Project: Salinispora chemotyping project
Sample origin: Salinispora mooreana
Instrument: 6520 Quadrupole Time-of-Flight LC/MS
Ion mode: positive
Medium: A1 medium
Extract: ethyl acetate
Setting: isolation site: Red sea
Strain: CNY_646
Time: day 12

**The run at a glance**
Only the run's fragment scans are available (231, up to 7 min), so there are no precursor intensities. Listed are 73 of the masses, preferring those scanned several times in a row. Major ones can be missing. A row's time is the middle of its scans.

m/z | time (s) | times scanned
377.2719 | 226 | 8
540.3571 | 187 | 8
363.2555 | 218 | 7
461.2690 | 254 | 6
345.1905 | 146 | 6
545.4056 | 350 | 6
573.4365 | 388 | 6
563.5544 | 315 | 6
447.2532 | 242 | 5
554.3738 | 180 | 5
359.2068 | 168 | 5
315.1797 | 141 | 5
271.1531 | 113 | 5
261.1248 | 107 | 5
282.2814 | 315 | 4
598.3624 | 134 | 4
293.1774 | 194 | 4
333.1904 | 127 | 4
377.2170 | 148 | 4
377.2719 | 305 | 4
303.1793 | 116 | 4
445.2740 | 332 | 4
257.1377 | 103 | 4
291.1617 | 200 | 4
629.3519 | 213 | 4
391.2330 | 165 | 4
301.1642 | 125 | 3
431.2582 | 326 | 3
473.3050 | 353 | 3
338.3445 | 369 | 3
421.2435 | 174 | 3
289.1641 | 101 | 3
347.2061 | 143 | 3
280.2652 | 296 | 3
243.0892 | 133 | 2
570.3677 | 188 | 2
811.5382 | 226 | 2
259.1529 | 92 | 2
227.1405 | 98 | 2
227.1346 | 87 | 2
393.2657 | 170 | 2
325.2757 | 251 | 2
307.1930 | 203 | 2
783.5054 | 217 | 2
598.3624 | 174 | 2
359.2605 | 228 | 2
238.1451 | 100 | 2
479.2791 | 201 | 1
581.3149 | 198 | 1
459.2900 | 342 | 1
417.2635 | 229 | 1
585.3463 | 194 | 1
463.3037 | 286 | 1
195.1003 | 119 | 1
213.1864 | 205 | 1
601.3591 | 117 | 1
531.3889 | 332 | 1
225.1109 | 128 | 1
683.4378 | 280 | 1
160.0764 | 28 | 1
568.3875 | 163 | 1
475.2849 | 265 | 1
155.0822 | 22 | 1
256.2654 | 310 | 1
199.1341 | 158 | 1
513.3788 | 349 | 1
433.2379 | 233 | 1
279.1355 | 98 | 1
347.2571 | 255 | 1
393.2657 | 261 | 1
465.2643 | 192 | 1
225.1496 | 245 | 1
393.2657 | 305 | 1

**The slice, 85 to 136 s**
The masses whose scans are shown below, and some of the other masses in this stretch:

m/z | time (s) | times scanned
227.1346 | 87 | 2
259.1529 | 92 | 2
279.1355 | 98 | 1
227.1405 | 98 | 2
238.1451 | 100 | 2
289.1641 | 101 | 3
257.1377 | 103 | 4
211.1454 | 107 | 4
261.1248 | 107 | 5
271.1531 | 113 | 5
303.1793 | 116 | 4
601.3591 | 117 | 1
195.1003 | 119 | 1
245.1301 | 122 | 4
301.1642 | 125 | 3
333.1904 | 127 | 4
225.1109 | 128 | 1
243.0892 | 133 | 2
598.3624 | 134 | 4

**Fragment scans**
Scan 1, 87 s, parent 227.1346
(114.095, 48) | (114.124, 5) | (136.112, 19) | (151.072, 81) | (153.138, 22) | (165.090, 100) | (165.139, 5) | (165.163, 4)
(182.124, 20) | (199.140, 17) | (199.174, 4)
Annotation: Precursor loses CO to 199.140. Low-mass fragments fit 165.139 C10H17N2+.

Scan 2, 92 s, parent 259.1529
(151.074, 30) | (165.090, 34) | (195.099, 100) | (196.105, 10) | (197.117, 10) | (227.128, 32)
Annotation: Ion C9H19N6O3+, likely [M+H]+ of C9H18N6O3; structure open. Estimated probability 0.95.
Structure candidates for C9H18N6O3 [M+H]+, most likely first: 0.45 COCNc1nc(NCOC)nc(NCOC)n1; 0.24 COCNc1nc(N)nc(N(COC)COC)n1; 0.31 something else
Fragment ions: 151.074 C7H9N3O+•; 165.090 C8H11N3O+•; 195.099 C7H11N6O+

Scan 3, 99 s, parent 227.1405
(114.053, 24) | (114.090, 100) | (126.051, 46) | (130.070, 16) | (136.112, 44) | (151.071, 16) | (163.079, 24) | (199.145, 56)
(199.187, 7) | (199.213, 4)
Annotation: Ion C11H19N2O3+, likely [M+H]+ of C11H18N2O3; structure open. Estimated probability 0.73.
Structure candidates for C11H18N2O3 [M+H]+, most likely first: 0.20 cyclo(L-Leu-L-4-Hyp), CC(C)CC1NC(=O)C2CC(O)CN2C1=O; 0.06 cyclo(2-Hydroxy-Pro-Leu), CC(C)CC1NC(=O)C2(O)CCCN2C1=O; 0.04 CC(C)CC1N=C(O)C2CCC(O)N2C1=O; 0.70 something else
Fragment ions: 114.090 C6H12NO+ (loss of C5H7NO2); 136.112 C9H14N+ (loss of C2H5NO3); 199.145 C10H19N2O2+ (loss of CO)

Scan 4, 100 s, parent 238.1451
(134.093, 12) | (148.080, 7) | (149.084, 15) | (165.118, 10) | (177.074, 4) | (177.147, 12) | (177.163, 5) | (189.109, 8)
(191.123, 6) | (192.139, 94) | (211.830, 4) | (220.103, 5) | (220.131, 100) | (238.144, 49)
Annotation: Ion C13H20NO3+, likely [M+H]+ of C13H19NO3; structure open. Estimated probability 0.82.
Fragment ions: 149.084 C9H11NO+•; 192.139 C12H18NO+ (loss of CH2O2); 220.131 C13H18NO2+ (loss of H2O); 238.144 C13H20NO3+ precursor

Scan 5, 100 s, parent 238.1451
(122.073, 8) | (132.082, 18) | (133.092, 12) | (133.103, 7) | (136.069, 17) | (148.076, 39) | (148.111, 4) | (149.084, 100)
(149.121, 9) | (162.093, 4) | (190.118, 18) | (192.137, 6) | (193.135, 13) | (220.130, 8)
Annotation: Ion formula C13H20NO3+; adduct and structure open. This scan alone may not settle the call.

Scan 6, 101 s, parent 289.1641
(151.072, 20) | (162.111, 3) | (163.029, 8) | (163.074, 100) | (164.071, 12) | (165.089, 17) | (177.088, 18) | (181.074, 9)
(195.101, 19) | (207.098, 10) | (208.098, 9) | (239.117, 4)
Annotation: Ion C10H21N6O4+, likely [M+H]+ of C10H20N6O4; structure open. This scan alone may not settle the call. Estimated probability 0.75.
Structure candidates for C10H20N6O4 [M+H]+, most likely first: 0.24 COCNc1nc(NCOC)nc(N(CO)COC)n1; 0.16 COCN(CO)c1nc(N)nc(N(COC)COC)n1; 0.60 something else
Fragment ions: 163.074 C8H9N3O+•; 165.089 C8H11N3O+•; 177.088 C7H9N6+; 195.101 C9H13N3O2+•; 207.098 C8H11N6O+

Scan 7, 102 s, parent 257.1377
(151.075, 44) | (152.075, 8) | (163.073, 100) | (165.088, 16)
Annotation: Ion formula probably C9H17N6O3+. Estimated probability 0.64.
Structure candidates for C9H16N6O3 [M+H]+, most likely first: 0.11 COCNc1nc(NCC=O)nc(NCOC)n1; 0.05 N-[4,6-bis(methoxymethylamino)-1,3,5-triazin-2-yl]acetamide, COCNc1nc(NCOC)nc(NC(C)=O)n1; 0.84 something else
Fragment ions: 163.073 C6H7N6+; 165.088 C6H9N6+ (loss of C3H8O3)

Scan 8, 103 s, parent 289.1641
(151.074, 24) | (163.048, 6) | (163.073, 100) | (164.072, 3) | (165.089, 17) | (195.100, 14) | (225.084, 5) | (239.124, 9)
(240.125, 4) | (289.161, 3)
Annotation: Ion C10H21N6O4+, likely [M+H]+ of C10H20N6O4; structure open. This scan alone may not settle the call. Estimated probability 0.74.
Structure candidates for C10H20N6O4 [M+H]+, most likely first: 0.24 COCNc1nc(NCOC)nc(N(CO)COC)n1; 0.16 COCN(CO)c1nc(N)nc(N(COC)COC)n1; 0.60 something else
Fragment ions: 163.073 C8H9N3O+•; 165.089 C8H11N3O+•; 195.100 C9H13N3O2+•; 239.124 C9H15N6O2+; 289.161 C10H21N6O4+ precursor

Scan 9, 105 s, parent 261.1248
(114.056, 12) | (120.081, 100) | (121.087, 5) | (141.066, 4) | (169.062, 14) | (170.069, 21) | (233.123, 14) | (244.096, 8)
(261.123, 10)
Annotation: [M+H]+ of C14H16N2O3. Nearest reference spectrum cyclo(Phe-4-Hyp), O=C1NC(Cc2ccccc2)C(=O)N2CC(O)CC12; the fit is partial, so an isomer is as likely.
Fragment ions: 120.081 C8H10N+ (loss of C6H7NO3); 170.069 C7H10N2O3+•; 261.123 C14H17N2O3+ precursor

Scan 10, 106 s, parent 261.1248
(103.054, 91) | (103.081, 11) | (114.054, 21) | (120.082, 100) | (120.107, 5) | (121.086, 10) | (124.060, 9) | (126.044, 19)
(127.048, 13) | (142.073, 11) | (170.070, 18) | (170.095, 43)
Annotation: Ion formula probably C14H17N2O3+.

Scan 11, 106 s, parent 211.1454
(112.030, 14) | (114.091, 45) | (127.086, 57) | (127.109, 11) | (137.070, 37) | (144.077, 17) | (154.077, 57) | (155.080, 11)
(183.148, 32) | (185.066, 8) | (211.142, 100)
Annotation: [M+H]+ of C11H18N2O2; a weak lead is Cyclo(proline-leucine), CC(C)CC1NC(=O)C2CCCN2C1=O or something close to it. Estimated probability 0.61.
Fragment ions: 114.091 C6H12NO+ (loss of C5H7NO); 127.086 C6H11N2O+ (loss of C5H8O); 137.070 C7H9N2O+ (loss of C4H10O); 183.148 C10H19N2O+ (loss of CO); 211.142 C11H19N2O2+ precursor

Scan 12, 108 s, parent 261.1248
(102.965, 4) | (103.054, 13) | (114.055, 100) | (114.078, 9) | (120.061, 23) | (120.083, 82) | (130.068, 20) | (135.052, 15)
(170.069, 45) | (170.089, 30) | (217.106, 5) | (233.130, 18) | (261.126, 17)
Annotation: Ion C14H17N2O3+, likely [M+H]+ of C14H16N2O3; structure open. Estimated probability 0.95.
Structure candidates for C14H16N2O3 [M+H]+, most likely first: 0.27 cyclo(Phe-4-Hyp), O=C1C(Cc2ccccc2)N=C(O)C2CC(O)CN12; 0.07 cyclo(-L-Phe-D-6-Hyp), O=C1C(Cc2ccccc2)N=C(O)C2(O)CCCN12; 0.66 something else
Fragment ions: 103.054 C8H7+ (loss of C6H10N2O3); 114.055 C5H8NO2+ (loss of C9H9NO); 170.069 C7H10N2O3+•; 233.130 C13H17N2O2+ (loss of CO); 261.126 C14H17N2O3+ precursor

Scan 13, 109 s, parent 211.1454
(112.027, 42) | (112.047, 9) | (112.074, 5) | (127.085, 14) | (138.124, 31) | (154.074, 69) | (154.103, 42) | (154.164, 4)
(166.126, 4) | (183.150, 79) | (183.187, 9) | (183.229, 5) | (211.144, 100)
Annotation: Ion C11H19N2O2+, likely [M+H]+ of C11H18N2O2; structure open.

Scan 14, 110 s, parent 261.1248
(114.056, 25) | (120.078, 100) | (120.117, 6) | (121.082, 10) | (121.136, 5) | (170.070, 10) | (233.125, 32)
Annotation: Ion formula C14H17N2O3+; adduct and structure open. This scan alone may not settle the call. Estimated probability 0.97.
Fragment ions: 114.056 C5H8NO2+ (loss of C9H9NO)

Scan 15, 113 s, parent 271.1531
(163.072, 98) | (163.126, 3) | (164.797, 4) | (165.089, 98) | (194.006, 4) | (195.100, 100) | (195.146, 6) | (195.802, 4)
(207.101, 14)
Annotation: Candidate ion formulas, none certain: C8H24N4O4P+ 0.34.

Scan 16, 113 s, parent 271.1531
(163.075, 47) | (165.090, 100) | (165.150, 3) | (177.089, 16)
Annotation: Candidate ion formulas, none certain: C8H24N4O4P+ 0.16.

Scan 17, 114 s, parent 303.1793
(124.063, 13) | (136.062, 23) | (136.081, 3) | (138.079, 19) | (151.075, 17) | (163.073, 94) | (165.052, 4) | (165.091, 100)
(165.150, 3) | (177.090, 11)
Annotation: Ion formula probably C11H23N6O4+. This scan alone may not settle the call. Estimated probability 0.89.
Fragment ions: 136.062 C5H6N5+; 138.079 C7H10N2O+•; 163.073 C6H7N6+; 177.090 C9H11N3O+•

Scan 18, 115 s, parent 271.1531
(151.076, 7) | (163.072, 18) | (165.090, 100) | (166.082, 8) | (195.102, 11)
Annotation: Candidate ion formulas, none certain: C8H24N4O4P+ 0.19; C14H23O5+ 0.11.

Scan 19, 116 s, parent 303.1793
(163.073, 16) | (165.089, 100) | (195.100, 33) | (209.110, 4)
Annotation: Ion formula C11H23N6O4+; adduct and structure open. Estimated probability 0.90.
Fragment ions: 163.073 C6H7N6+; 195.100 C9H13N3O2+•

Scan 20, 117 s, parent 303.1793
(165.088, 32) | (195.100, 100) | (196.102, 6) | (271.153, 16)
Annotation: Ion formula C11H23N6O4+; adduct and structure open. Estimated probability 0.90.
Fragment ions: 165.088 C6H9N6+; 195.100 C9H13N3O2+•; 271.153 C10H19N6O3+ (loss of CH4O)

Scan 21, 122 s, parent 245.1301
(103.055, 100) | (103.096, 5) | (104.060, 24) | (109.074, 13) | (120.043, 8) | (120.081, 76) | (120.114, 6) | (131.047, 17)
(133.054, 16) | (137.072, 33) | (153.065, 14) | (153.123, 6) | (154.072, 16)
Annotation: [M+H]+ of C14H16N2O2; a weak lead is cyclo(L-Phe-D-Pro), O=C1NC(Cc2ccccc2)C(=O)N2CCCC12 or something close to it. This scan alone may not settle the call. Estimated probability 0.61.
Fragment ions: 103.055 C8H7+ (loss of C6H10N2O2); 120.081 C8H10N+ (loss of C6H7NO2); 137.072 C7H9N2O+ (loss of C7H8O); 153.065 C7H9N2O2+ (loss of C7H8)

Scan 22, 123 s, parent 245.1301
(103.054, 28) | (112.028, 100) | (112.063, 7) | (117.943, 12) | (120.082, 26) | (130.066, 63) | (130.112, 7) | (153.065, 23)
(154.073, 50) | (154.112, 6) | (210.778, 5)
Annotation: Ion formula C14H17N2O2+; adduct and structure open. Estimated probability 0.99.
Fragment ions: 103.054 C8H7+ (loss of C6H10N2O2); 120.082 C8H10N+ (loss of C6H7NO2); 130.066 C9H8N+ (loss of C5H9NO2); 153.065 C7H9N2O2+ (loss of C7H8); 154.073 C7H10N2O2+•

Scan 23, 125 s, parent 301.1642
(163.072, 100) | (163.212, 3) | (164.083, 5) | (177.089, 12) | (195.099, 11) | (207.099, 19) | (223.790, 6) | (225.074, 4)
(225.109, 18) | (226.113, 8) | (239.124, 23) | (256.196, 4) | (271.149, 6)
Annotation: Ion C11H21N6O4+, likely [M+H]+ of C11H20N6O4; structure open. Estimated probability 0.92.
Structure candidates, most likely first: 0.18 COCNc1nc(N(CO)COC)nc(N(CO)COC)n1 as [M+H-H2O]+; 0.07 COCNc1nc(NC(C)=O)nc(N(COC)COC)n1 as [M+H]+; 0.06 COCN(CO)c1nc(NCO)nc(N(COC)COC)n1 as [M+H-H2O]+; 0.04 COCNc1nc(N(C)COC)nc(N(C=O)COC)n1 as [M+H]+; 0.65 something else
Fragment ions: 177.089 C9H11N3O+•; 195.099 C7H11N6O+ (loss of C4H10O3); 207.099 C8H11N6O+; 225.109 C8H13N6O2+ (loss of C3H8O2); 239.124 C9H15N6O2+ (loss of C2H6O2); 271.149 C10H19N6O3+ (loss of CH2O)

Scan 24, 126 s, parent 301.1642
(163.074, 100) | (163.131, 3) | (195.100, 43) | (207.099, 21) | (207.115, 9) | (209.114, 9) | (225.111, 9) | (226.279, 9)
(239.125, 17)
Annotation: Ion C11H21N6O4+, likely [M+H]+ of C11H20N6O4; structure open. Estimated probability 0.92.
Structure candidates, most likely first: 0.18 COCNc1nc(N(CO)COC)nc(N(CO)COC)n1 as [M+H-H2O]+; 0.07 COCNc1nc(NC(C)=O)nc(N(COC)COC)n1 as [M+H]+; 0.06 COCN(CO)c1nc(NCO)nc(N(COC)COC)n1 as [M+H-H2O]+; 0.04 COCNc1nc(N(C)COC)nc(N(C=O)COC)n1 as [M+H]+; 0.65 something else
Fragment ions: 207.099 C8H11N6O+; 209.114 C8H13N6O+ (loss of C3H8O3); 239.125 C9H15N6O2+ (loss of C2H6O2)

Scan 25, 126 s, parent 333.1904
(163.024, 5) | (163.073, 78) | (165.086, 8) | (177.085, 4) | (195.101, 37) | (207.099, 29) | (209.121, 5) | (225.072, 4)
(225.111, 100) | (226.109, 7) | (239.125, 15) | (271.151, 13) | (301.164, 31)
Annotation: Ion C12H25N6O5+, likely [M+H]+ of C12H24N6O5; structure open. Estimated probability 0.96.
Structure candidates for C12H24N6O5 [M+H]+, most likely first: 0.47 COCN(COC)c1nc(NCO)nc(N(COC)COC)n1; 0.30 COCNc1nc(N(CO)COC)nc(N(COC)COC)n1; 0.23 something else
Fragment ions: 163.073 C6H7N6+; 165.086 C5H13N2O4+ (loss of C7H12N4O); 207.099 C10H13N3O2+•; 225.111 C10H15N3O3+•; 239.125 C9H15N6O2+; 271.151 C10H19N6O3+ (loss of C2H6O2); 301.164 C11H21N6O4+ (loss of CH4O)

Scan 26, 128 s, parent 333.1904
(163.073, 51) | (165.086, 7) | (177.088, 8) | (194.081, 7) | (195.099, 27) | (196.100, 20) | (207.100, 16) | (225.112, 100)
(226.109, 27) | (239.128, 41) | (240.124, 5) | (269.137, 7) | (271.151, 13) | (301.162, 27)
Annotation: Ion C12H25N6O5+, likely [M+H]+ of C12H24N6O5; structure open. Estimated probability 0.94.
Structure candidates for C12H24N6O5 [M+H]+, most likely first: 0.47 COCN(COC)c1nc(NCO)nc(N(COC)COC)n1; 0.30 COCNc1nc(N(CO)COC)nc(N(COC)COC)n1; 0.23 something else
Fragment ions: 165.086 C5H13N2O4+ (loss of C7H12N4O); 195.099 C9H13N3O2+•; 207.100 C10H13N3O2+•; 225.112 C10H15N3O3+•; 239.128 C11H17N3O3+•; 271.151 C10H19N6O3+ (loss of C2H6O2); 301.162 C11H21N6O4+ (loss of CH4O)

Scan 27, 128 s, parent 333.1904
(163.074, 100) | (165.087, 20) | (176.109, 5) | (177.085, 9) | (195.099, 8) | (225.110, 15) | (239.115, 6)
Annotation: Ion C12H25N6O5+, likely [M+H]+ of C12H24N6O5; structure open. This scan alone may not settle the call. Estimated probability 0.91.
Structure candidates for C12H24N6O5 [M+H]+, most likely first: 0.42 COCN(COC)c1nc(NCO)nc(N(COC)COC)n1; 0.27 COCNc1nc(N(CO)COC)nc(N(COC)COC)n1; 0.31 something else
Fragment ions: 163.074 C8H9N3O+•; 225.110 C10H15N3O3+•

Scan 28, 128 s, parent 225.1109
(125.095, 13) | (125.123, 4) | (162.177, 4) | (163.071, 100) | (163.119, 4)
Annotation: Ion formula probably C8H13N6O2+. This scan alone may not settle the call. Much of the strong signal is not assigned to this ion.

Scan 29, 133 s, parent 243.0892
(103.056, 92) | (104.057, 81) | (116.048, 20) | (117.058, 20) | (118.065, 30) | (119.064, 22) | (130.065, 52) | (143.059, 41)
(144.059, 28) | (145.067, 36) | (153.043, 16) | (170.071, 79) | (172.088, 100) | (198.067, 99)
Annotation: Tentatively lumichrome, Cc1cc2nc3[nH]c(=O)[nH]c(=O)c3nc2cc1C (C12H10N4O2, [M+H]+). Estimated probability 0.61. Class: Pteridines and derivatives.
Structure candidates for C12H10N4O2 [M+H]+, most likely first: 0.61 lumichrome, Cc1cc2nc3[nH]c(=O)[nH]c(=O)c3nc2cc1C; 0.04 6,8-dimethyl-1H-benzo[g]pteridine-2,4-dione, Cc1cc(C)c2nc3c(=O)[nH]c(=O)[nH]c3nc2c1; 0.04 6,7-dimethyl-1H-benzo[g]pteridine-2,4-dione, Cc1ccc2nc3[nH]c(=O)[nH]c(=O)c3nc2c1C; 0.31 something else
Fragment ions: 117.058 C8H7N+•; 118.065 C8H8N+ (loss of C4H3N3O2); 130.065 C9H8N+ (loss of C3H3N3O2); 170.071 C10H8N3+ (loss of C2H3NO2); 172.088 C10H10N3+ (loss of C2HNO2); 198.067 C11H8N3O+ (loss of CH3NO)

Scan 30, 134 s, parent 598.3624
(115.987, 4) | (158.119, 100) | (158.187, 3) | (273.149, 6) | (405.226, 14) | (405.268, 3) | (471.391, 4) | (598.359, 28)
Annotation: Ion formula probably C31H52NO10+. Much of the strong signal is not assigned to this ion.

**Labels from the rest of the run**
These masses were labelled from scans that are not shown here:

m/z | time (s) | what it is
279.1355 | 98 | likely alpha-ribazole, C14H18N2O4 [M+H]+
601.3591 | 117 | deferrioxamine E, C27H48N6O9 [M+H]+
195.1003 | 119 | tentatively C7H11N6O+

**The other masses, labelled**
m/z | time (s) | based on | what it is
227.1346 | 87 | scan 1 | no label
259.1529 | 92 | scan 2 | probably C9H18N6O3 [M+H]+
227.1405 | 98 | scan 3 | probably C11H18N2O3 [M+H]+
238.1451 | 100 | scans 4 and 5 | probably C13H19NO3 [M+H]+
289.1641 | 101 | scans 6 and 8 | probably C10H20N6O4 [M+H]+
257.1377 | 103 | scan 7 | tentatively C9H17N6O3+
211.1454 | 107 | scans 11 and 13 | tentatively Cyclo(proline-leucine) or an isomer, C11H18N2O2 [M+H]+
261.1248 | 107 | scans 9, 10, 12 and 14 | tentatively cyclo(Phe-4-Hyp) or an isomer, C14H16N2O3 [M+H]+
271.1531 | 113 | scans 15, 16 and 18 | no label
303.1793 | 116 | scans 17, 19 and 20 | tentatively C11H23N6O4+
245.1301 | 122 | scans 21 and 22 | tentatively cyclo(L-Phe-D-Pro) or an isomer, C14H16N2O2 [M+H]+
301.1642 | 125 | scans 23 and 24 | probably C11H20N6O4 [M+H]+
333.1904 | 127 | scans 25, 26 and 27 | probably C12H24N6O5 [M+H]+
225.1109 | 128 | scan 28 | tentatively C8H13N6O2+ (the spectrum may be mixed)
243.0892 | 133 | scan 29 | tentatively lumichrome, C12H10N4O2 [M+H]+
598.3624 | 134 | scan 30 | tentatively C31H52NO10+ (the spectrum may be mixed)